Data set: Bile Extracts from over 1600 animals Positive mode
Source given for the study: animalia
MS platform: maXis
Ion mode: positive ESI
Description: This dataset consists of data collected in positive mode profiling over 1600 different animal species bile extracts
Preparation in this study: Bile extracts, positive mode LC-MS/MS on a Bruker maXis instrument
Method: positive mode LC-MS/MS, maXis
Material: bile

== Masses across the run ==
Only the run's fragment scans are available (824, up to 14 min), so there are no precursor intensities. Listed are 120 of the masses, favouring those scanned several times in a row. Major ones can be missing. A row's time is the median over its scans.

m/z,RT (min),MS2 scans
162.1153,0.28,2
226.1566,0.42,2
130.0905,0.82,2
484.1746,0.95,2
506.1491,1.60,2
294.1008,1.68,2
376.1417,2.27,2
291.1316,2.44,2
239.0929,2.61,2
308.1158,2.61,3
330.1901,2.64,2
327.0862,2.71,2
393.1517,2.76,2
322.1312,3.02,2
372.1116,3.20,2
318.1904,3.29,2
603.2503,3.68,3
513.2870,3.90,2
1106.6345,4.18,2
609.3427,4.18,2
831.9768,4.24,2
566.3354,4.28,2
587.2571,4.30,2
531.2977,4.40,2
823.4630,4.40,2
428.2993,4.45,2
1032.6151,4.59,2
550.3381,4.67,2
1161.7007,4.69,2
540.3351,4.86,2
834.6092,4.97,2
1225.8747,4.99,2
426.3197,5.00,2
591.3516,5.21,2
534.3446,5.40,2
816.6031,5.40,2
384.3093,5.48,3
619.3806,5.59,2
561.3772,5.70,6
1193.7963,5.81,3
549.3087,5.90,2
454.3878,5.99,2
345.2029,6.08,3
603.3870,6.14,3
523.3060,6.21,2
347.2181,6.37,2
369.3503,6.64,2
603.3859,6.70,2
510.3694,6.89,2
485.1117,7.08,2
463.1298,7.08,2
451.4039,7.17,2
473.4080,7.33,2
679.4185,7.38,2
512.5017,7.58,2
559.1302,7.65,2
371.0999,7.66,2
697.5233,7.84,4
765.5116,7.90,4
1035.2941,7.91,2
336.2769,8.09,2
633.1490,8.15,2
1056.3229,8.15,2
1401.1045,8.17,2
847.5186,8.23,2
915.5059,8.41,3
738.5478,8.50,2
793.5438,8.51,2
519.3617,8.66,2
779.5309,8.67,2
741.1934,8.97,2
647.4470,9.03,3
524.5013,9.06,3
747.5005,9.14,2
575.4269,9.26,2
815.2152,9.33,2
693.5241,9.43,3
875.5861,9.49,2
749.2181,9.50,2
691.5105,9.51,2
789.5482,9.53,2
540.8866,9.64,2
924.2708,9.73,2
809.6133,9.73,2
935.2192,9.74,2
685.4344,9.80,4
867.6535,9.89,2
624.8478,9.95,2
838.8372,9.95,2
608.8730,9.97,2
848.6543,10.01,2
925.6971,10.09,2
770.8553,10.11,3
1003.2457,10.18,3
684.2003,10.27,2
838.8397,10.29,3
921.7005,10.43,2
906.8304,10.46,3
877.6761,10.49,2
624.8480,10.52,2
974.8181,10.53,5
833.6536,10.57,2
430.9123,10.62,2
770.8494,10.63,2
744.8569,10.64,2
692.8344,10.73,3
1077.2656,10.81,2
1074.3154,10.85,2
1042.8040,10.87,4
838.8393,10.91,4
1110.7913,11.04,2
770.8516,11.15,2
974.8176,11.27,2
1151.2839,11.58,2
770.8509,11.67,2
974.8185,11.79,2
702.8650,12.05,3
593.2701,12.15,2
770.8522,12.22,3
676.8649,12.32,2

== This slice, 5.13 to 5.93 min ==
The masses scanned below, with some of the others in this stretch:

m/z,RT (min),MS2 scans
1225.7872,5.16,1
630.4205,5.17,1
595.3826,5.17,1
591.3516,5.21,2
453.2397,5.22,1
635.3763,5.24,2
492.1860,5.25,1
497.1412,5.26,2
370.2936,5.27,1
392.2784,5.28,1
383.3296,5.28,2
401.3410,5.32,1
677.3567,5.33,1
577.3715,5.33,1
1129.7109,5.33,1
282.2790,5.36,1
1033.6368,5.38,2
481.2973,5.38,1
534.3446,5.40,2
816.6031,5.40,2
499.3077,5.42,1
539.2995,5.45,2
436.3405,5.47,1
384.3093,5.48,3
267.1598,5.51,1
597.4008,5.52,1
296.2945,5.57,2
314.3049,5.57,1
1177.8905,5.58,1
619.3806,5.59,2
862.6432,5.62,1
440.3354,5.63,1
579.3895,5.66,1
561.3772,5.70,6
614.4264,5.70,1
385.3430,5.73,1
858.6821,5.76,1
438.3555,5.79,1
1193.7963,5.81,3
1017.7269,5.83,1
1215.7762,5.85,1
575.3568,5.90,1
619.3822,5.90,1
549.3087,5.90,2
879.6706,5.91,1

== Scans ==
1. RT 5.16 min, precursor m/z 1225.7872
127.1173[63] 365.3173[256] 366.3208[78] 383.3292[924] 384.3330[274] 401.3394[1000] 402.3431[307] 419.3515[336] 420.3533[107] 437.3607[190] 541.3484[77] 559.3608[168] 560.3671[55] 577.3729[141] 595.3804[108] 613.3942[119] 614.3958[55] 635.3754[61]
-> Likely formula C33H56O10 ([2M+H]+, ion C66H113O20+). Another ion of the same compound would help confirm this.
Annotated peaks: m/z 437.3607 C27H49O4+; m/z 419.3515 C27H47O3+; m/z 401.3394 C27H45O2+; m/z 383.3292 C27H43O+; m/z 365.3173 C27H41+

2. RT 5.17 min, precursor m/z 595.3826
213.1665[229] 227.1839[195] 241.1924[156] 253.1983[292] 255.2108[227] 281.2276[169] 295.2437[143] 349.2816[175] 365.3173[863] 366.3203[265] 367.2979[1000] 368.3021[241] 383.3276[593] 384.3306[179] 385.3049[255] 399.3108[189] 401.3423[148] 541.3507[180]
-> Tentative composition C33H55O9+. Likely class: Steroids and steroid derivatives.
Candidates for C33H56O10 [M+H-H2O]+, with the chance of each: 0.21 cholestane-3,7,12,25-tetrol-3-glucuronide, CC(CCCC(C)(C)O)C1CCC2C3C(O)CC4CC(OC5OC(C(=O)O)C(O)C(O)C5O)CCC4(C)C3CC(O)C12C; 0.79 something else
Annotated peaks: m/z 541.3507 C33H49O6+; m/z 401.3423 C27H45O2+; m/z 399.3108 C23H43O5+; m/z 383.3276 C27H43O+; m/z 367.2979 C26H39O+; m/z 365.3173 C27H41+; m/z 295.2437 C22H31+; m/z 281.2276 C21H29+; m/z 255.2108 C19H27+; m/z 241.1924 C18H25+

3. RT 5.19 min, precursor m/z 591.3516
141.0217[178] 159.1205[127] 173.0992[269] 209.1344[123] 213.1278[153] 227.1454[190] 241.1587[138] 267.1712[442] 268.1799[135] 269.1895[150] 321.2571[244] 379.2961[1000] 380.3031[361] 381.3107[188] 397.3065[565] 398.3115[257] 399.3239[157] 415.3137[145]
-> Tentative composition C33H51O9+.
Annotated peaks: m/z 399.3239 C27H43O2+; m/z 397.3065 C27H41O2+; m/z 379.2961 C27H39O+; m/z 321.2571 C24H33+; m/z 269.1895 C19H25O+; m/z 241.1587 C17H21O+; m/z 213.1278 C15H17O+

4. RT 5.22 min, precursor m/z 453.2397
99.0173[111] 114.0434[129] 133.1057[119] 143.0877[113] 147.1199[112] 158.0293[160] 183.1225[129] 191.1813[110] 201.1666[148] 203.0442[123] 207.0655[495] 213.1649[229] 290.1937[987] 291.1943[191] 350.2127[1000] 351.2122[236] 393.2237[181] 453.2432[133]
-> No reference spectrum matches. No formula scored well. Small ions: 99.0173 C3H3N2O2+.

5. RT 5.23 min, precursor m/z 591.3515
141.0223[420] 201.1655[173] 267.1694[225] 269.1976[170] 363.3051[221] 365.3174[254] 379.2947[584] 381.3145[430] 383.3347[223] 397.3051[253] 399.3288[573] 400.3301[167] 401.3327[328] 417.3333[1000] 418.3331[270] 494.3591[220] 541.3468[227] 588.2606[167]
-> Tentative composition C33H51O9+. A better scan would help confirm this.

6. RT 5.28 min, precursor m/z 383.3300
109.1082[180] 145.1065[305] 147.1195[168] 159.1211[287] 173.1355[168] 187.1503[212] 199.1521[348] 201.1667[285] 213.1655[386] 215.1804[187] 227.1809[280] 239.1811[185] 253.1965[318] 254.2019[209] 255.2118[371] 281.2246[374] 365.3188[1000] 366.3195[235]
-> Likely formula C27H46O3 ([M+H-2H2O]+, ion C27H43O+). Likely class: Steroids and steroid derivatives.
Candidates for C27H46O3 [M+H-2H2O]+, with the chance of each: 0.11 CC(C)=CCCC(C)C1CCC2C3C(O)CC4CC(O)CCC4(C)C3CC(O)C12C; 0.89 something else
Annotated peaks: m/z 365.3188 C27H41+; m/z 281.2246 C21H29+; m/z 255.2118 C19H27+; m/z 253.1965 C19H25+; m/z 239.1811 C18H23+; m/z 227.1809 C17H23+; m/z 215.1804 C16H23+; m/z 213.1655 C16H21+

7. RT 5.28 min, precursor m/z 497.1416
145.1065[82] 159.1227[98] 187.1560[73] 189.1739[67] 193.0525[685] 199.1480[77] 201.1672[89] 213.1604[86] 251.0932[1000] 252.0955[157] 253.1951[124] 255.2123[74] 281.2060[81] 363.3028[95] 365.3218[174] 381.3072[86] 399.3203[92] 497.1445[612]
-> The ion is C24H26NaO10+. Another ion of the same compound would help confirm this.

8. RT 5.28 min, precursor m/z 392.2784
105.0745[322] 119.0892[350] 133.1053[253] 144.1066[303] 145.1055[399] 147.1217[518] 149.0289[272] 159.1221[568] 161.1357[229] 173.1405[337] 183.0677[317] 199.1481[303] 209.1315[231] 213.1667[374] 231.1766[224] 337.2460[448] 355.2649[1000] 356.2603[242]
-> Tentative composition C23H38NO4+. Some main peaks are unassigned, so the spectrum may be mixed.

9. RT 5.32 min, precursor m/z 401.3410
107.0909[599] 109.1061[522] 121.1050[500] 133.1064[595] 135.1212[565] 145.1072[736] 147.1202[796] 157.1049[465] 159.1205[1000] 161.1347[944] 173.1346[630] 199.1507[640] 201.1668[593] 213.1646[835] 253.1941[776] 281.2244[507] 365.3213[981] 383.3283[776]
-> Elutes with scan 6, and together they fit one molecule, C27H46O3, as [M+H-2H2O]+ there and [M+H-H2O]+ here. That would make the ion C27H45O2+.

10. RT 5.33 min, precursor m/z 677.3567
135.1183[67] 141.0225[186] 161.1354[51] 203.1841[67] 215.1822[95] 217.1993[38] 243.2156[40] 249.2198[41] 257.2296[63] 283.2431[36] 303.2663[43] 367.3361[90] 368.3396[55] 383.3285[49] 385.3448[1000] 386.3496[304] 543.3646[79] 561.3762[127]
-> Tentative composition C33H57O12S+. Likely class: Steroids and steroid derivatives.
Annotated peaks: m/z 561.3762 C30H57O7S+; m/z 385.3448 C27H45O+; m/z 383.3285 C27H43O+; m/z 303.2663 C21H35O+; m/z 257.2296 C16H33S+; m/z 249.2198 C17H29O+; m/z 243.2156 C15H31S+; m/z 215.1822 C13H27S+; m/z 203.1841 C12H27S+; m/z 161.1354 C9H21S+; m/z 141.0225 C3H9O4S+

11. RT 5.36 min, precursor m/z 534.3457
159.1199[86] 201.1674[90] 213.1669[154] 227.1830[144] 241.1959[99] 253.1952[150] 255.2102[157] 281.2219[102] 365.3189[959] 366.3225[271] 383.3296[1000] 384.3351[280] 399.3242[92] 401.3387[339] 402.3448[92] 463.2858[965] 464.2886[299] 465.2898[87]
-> Tentative composition C27H52NO7S+.

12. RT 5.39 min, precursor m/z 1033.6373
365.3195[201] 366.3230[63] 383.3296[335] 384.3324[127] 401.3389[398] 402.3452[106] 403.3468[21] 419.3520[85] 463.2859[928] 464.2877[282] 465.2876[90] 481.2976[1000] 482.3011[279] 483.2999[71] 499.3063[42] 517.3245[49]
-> Tentative composition C54H97O14S2+. Likely class: Steroids and steroid derivatives.
Annotated peaks: m/z 517.3245 C23H49O12+; m/z 401.3389 C27H45O2+; m/z 383.3296 C27H43O+

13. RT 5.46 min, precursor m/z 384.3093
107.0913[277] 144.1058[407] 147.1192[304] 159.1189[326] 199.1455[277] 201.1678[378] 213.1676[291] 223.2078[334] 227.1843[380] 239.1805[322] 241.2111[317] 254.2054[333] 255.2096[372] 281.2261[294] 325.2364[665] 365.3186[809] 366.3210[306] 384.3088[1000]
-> Tentative composition C22H42NO4+. A better scan would help confirm this. Some main peaks are unassigned, so the spectrum may be mixed.

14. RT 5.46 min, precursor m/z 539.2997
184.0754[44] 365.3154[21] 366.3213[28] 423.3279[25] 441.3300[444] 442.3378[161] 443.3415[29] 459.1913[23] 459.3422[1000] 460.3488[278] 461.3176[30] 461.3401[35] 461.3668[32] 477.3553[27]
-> Likely formula C27H48O7S ([M+Na]+, ion C27H48NaO7S+). Likely class: Steroids and steroid derivatives.
Annotated peaks: m/z 459.3422 C27H48NaO4+; m/z 441.3300 C27H46NaO3+

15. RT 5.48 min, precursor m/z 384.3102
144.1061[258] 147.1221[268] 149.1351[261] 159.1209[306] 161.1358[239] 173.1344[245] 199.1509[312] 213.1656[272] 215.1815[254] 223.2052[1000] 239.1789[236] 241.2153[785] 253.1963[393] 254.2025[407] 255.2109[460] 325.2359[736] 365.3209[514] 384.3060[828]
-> The ion is C22H42NO4+. Some main peaks are unassigned, so the spectrum may be mixed.

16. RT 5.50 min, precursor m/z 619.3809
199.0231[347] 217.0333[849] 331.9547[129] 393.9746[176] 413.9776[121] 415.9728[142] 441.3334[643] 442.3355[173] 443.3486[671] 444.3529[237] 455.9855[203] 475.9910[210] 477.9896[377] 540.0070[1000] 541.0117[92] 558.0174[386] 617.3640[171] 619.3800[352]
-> Tentative composition C33H56NaO9+.

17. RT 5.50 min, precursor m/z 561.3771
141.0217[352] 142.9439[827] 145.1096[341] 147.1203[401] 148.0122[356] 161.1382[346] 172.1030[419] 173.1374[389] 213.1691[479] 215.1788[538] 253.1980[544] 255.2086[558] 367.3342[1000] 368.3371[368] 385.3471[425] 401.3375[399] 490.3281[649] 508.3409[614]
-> Tentative composition C33H53O7+. A better scan would help confirm this. Some main peaks are unassigned, so the spectrum may be mixed.

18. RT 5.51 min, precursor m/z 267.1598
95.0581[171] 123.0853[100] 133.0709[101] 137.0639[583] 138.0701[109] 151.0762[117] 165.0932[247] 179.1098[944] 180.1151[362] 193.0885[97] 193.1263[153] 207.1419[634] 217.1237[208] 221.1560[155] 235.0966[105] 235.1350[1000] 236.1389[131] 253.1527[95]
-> Likely formula C15H22O4 ([M+H]+, ion C15H23O4+). Some main peaks are unassigned, so the spectrum may be mixed.

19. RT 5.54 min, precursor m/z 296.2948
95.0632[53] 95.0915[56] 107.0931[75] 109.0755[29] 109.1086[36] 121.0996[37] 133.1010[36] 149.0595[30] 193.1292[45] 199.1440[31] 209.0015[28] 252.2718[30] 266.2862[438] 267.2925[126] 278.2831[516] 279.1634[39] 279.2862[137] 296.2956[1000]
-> Tentative composition C19H38NO+.
Annotated peaks: m/z 296.2956 precursor; m/z 278.2831 C19H36N+; m/z 266.2862 C18H36N+; m/z 133.1010 C10H13+; m/z 121.0996 C9H13+

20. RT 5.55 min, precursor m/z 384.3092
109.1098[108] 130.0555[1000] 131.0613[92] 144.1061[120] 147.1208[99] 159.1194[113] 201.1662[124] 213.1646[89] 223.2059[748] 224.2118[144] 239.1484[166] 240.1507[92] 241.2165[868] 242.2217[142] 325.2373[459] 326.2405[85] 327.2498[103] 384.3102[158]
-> Tentative composition C22H42NO4+. Likely class: Fatty Acyls.
Annotated peaks: m/z 384.3102 precursor; m/z 327.2498 C19H35O4+; m/z 325.2373 C19H33O4+; m/z 241.2165 C15H29O2+; m/z 223.2059 C15H27O+

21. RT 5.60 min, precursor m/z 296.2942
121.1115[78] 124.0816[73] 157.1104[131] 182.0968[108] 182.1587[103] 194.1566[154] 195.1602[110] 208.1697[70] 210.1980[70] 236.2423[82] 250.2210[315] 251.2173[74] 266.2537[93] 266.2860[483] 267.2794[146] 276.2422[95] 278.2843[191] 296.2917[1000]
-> Tentative composition C19H38NO+.

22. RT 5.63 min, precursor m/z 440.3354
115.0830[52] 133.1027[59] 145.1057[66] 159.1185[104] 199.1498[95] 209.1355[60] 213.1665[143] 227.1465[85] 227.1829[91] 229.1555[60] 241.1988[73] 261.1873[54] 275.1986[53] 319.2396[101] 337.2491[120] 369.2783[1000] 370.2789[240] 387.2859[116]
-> Likely formula C25H42O5 ([M+NH4]+, ion C25H46NO5+). A better scan would help confirm this.
Candidates for C25H42O5 [M+NH4]+, with the chance of each: 0.16 CC(CC(C)C1CCC2C3C(O)CC4CC(O)CCC4(C)C3CC(O)C12C)C(=O)O; 0.08 7-Methyl-cholic acid, CC(CCC(=O)O)C1CCC2C3C(CC(O)C12C)C1(C)CCC(O)CC1CC3(C)O; 0.08 Cholic Acid, Methyl Ester, COC(=O)CCC(C)C1CCC2C3C(O)CC4CC(O)CCC4(C)C3CC(O)C12C; 0.04 CCC12C(O)CC3C(C(O)CC4CC(O)CCC43C)C1CCC2C(C)CCC(=O)O; 0.64 something else
Annotated peaks: m/z 387.2859 C25H39O3+; m/z 369.2783 C25H37O2+; m/z 337.2491 C24H33O+

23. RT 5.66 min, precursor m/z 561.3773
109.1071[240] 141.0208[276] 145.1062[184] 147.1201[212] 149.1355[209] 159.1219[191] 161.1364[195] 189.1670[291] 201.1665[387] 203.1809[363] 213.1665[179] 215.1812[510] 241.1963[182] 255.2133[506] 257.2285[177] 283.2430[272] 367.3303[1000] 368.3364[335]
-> Tentative composition C33H53O7+. Some main peaks are unassigned, so the spectrum may be mixed.

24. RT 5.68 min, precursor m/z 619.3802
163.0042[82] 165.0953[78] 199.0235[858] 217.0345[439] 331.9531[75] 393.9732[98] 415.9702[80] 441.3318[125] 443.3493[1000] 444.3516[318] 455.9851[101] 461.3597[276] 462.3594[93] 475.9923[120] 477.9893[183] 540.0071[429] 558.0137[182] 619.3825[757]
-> Tentative composition C33H56NaO9+.
Annotated peaks: m/z 619.3825 precursor; m/z 443.3493 C27H48NaO3+; m/z 217.0345 C8H9O7+; m/z 199.0235 C8H7O6+

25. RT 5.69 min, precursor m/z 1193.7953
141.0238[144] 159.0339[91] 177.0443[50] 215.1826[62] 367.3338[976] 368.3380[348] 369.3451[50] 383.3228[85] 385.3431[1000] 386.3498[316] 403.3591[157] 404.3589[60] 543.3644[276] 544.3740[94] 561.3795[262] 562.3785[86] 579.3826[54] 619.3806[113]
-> Likely formula C33H56O9 ([2M+H]+, ion C66H113O18+). Likely class: Steroids and steroid derivatives. Another ion of the same compound would help confirm this.
Annotated peaks: m/z 403.3591 C27H47O2+; m/z 385.3431 C27H45O+; m/z 367.3338 C27H43+

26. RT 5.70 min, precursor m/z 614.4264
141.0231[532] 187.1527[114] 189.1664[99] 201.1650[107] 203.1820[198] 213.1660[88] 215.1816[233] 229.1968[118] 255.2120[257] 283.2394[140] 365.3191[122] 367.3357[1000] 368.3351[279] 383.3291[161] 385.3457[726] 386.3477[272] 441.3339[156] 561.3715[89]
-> Tentative composition C33H60NO9+. A better scan would help confirm this. Some main peaks are unassigned, so the spectrum may be mixed.

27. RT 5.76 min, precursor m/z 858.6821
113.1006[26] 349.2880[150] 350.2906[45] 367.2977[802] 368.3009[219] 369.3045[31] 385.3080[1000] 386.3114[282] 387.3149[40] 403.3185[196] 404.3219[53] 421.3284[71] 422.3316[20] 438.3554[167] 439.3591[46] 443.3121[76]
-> Likely formula C26H44O4 ([2M+NH4]+, ion C52H92NO8+). Likely class: Steroids and steroid derivatives. Another ion of the same compound would help confirm this.
Annotated peaks: m/z 443.3121 C28H43O4+; m/z 438.3554 C26H48NO4+; m/z 421.3284 C26H45O4+; m/z 403.3185 C26H43O3+; m/z 385.3080 C26H41O2+; m/z 367.2977 C26H39O+; m/z 349.2880 C26H37+

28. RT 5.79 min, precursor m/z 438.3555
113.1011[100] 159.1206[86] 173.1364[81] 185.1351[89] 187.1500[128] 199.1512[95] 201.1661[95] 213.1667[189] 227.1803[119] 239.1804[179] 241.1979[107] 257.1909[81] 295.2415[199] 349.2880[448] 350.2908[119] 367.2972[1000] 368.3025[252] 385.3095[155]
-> Appears at about the same time as scan 27, and together they fit one molecule, C26H44O4, as [2M+NH4]+ there and [M+NH4]+ here. That would make the ion C26H48NO4+.
Annotated peaks: m/z 385.3095 C26H41O2+; m/z 367.2972 C26H39O+; m/z 349.2880 C26H37+; m/z 239.1804 C18H23+; m/z 227.1803 C17H23+

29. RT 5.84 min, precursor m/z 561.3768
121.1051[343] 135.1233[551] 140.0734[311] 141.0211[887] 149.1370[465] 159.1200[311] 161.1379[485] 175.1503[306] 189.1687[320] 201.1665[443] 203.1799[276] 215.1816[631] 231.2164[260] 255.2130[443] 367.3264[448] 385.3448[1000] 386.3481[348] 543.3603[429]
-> Tentative composition C33H53O7+. A better scan would help confirm this. Some main peaks are unassigned, so the spectrum may be mixed.

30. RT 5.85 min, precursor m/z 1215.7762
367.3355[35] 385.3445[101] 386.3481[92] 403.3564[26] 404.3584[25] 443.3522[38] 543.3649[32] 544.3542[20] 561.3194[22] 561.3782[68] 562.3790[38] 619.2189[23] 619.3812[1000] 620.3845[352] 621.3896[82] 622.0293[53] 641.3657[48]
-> Elutes with scan 25, and together they fit one molecule, C33H56O9, as [2M+H]+ there and [2M+Na]+ here. So this ion is probably C66H112NaO18+.

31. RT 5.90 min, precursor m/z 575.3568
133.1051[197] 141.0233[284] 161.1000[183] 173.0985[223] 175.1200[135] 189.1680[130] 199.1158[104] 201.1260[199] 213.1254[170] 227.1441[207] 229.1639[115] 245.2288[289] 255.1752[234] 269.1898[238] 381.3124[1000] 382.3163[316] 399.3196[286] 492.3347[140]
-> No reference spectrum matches. No formula scored well.

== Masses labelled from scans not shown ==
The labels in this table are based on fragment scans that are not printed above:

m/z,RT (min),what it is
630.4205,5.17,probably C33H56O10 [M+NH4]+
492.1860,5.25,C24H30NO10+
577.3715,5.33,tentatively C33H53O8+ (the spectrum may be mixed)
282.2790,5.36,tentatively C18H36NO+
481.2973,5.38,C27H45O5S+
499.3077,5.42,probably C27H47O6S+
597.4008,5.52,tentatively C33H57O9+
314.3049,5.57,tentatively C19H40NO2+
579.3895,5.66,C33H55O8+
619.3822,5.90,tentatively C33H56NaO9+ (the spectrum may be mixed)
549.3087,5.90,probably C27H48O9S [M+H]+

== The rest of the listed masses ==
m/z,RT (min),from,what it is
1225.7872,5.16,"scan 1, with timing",probably [2M+H]+ of the molecule that gives 630.4205 (C33H56O10)
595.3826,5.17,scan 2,tentatively C33H55O9+
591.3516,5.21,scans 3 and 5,tentatively C33H51O9+
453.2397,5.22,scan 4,unlabelled
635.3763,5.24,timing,probably [M+Na]+ of the molecule that gives 630.4205 (C33H56O10)
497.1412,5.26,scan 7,probably C24H26NaO10+
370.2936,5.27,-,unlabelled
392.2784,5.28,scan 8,tentatively C23H38NO4+ (the spectrum may be mixed)
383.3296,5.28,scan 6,probably C27H46O3 [M+H-2H2O]+
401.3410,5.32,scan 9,tentatively C27H45O2+ (the spectrum may be mixed)
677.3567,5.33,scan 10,tentatively C33H57O12S+
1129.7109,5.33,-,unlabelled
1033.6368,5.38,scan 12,tentatively C54H97O14S2+
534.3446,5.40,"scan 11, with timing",probably [M+NH4]+ of the molecule that gives 539.2995 (C27H48O7S)
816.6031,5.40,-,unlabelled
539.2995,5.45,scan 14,probably C27H48O7S [M+Na]+
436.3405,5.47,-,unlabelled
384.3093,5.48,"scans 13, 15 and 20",tentatively C22H42NO4+ (the spectrum may be mixed)
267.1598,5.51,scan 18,probably C15H22O4 [M+H]+ (the spectrum may be mixed)
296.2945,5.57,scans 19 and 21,tentatively C19H38NO+
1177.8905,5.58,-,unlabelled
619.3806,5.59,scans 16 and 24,tentatively C33H56NaO9+
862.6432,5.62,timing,probably [2M+NH4]+ of the molecule that gives 440.3354 (C25H42O5)
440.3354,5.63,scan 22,probably C25H42O5 [M+NH4]+
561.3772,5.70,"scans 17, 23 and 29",tentatively C33H53O7+ (the spectrum may be mixed)
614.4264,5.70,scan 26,tentatively C33H60NO9+ (the spectrum may be mixed)
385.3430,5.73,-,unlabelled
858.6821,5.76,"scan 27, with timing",probably [2M+NH4]+ of the molecule that gives 438.3555 (C26H44O4)
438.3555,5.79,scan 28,probably C26H44O4 [M+NH4]+
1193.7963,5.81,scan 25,probably C33H56O9 [2M+H]+
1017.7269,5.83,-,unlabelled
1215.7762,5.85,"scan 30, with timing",probably [2M+Na]+ of the molecule that gives 1193.7963 (C33H56O9)
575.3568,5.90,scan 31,unlabelled
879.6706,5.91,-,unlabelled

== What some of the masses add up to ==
- At 5.17 min, 3 masses probably come from one molecule, C33H56O10: 630.4205 [M+NH4]+, 635.3763 [M+Na]+ and 1225.7872 [2M+H]+.
- At 5.45 min, 2 masses probably come from one molecule, C27H48O7S: 539.2995 [M+Na]+ and 534.3446 [M+NH4]+.
- At 5.63 min, 2 masses probably come from one molecule, C25H42O5: 440.3354 [M+NH4]+ and 862.6432 [2M+NH4]+.
- At 5.79 min, 2 masses probably come from one molecule, C26H44O4: 438.3555 [M+NH4]+ and 858.6821 [2M+NH4]+.
- At 5.81 min, 2 masses probably come from one molecule, C33H56O9: 1193.7963 [2M+H]+ and 1215.7762 [2M+Na]+.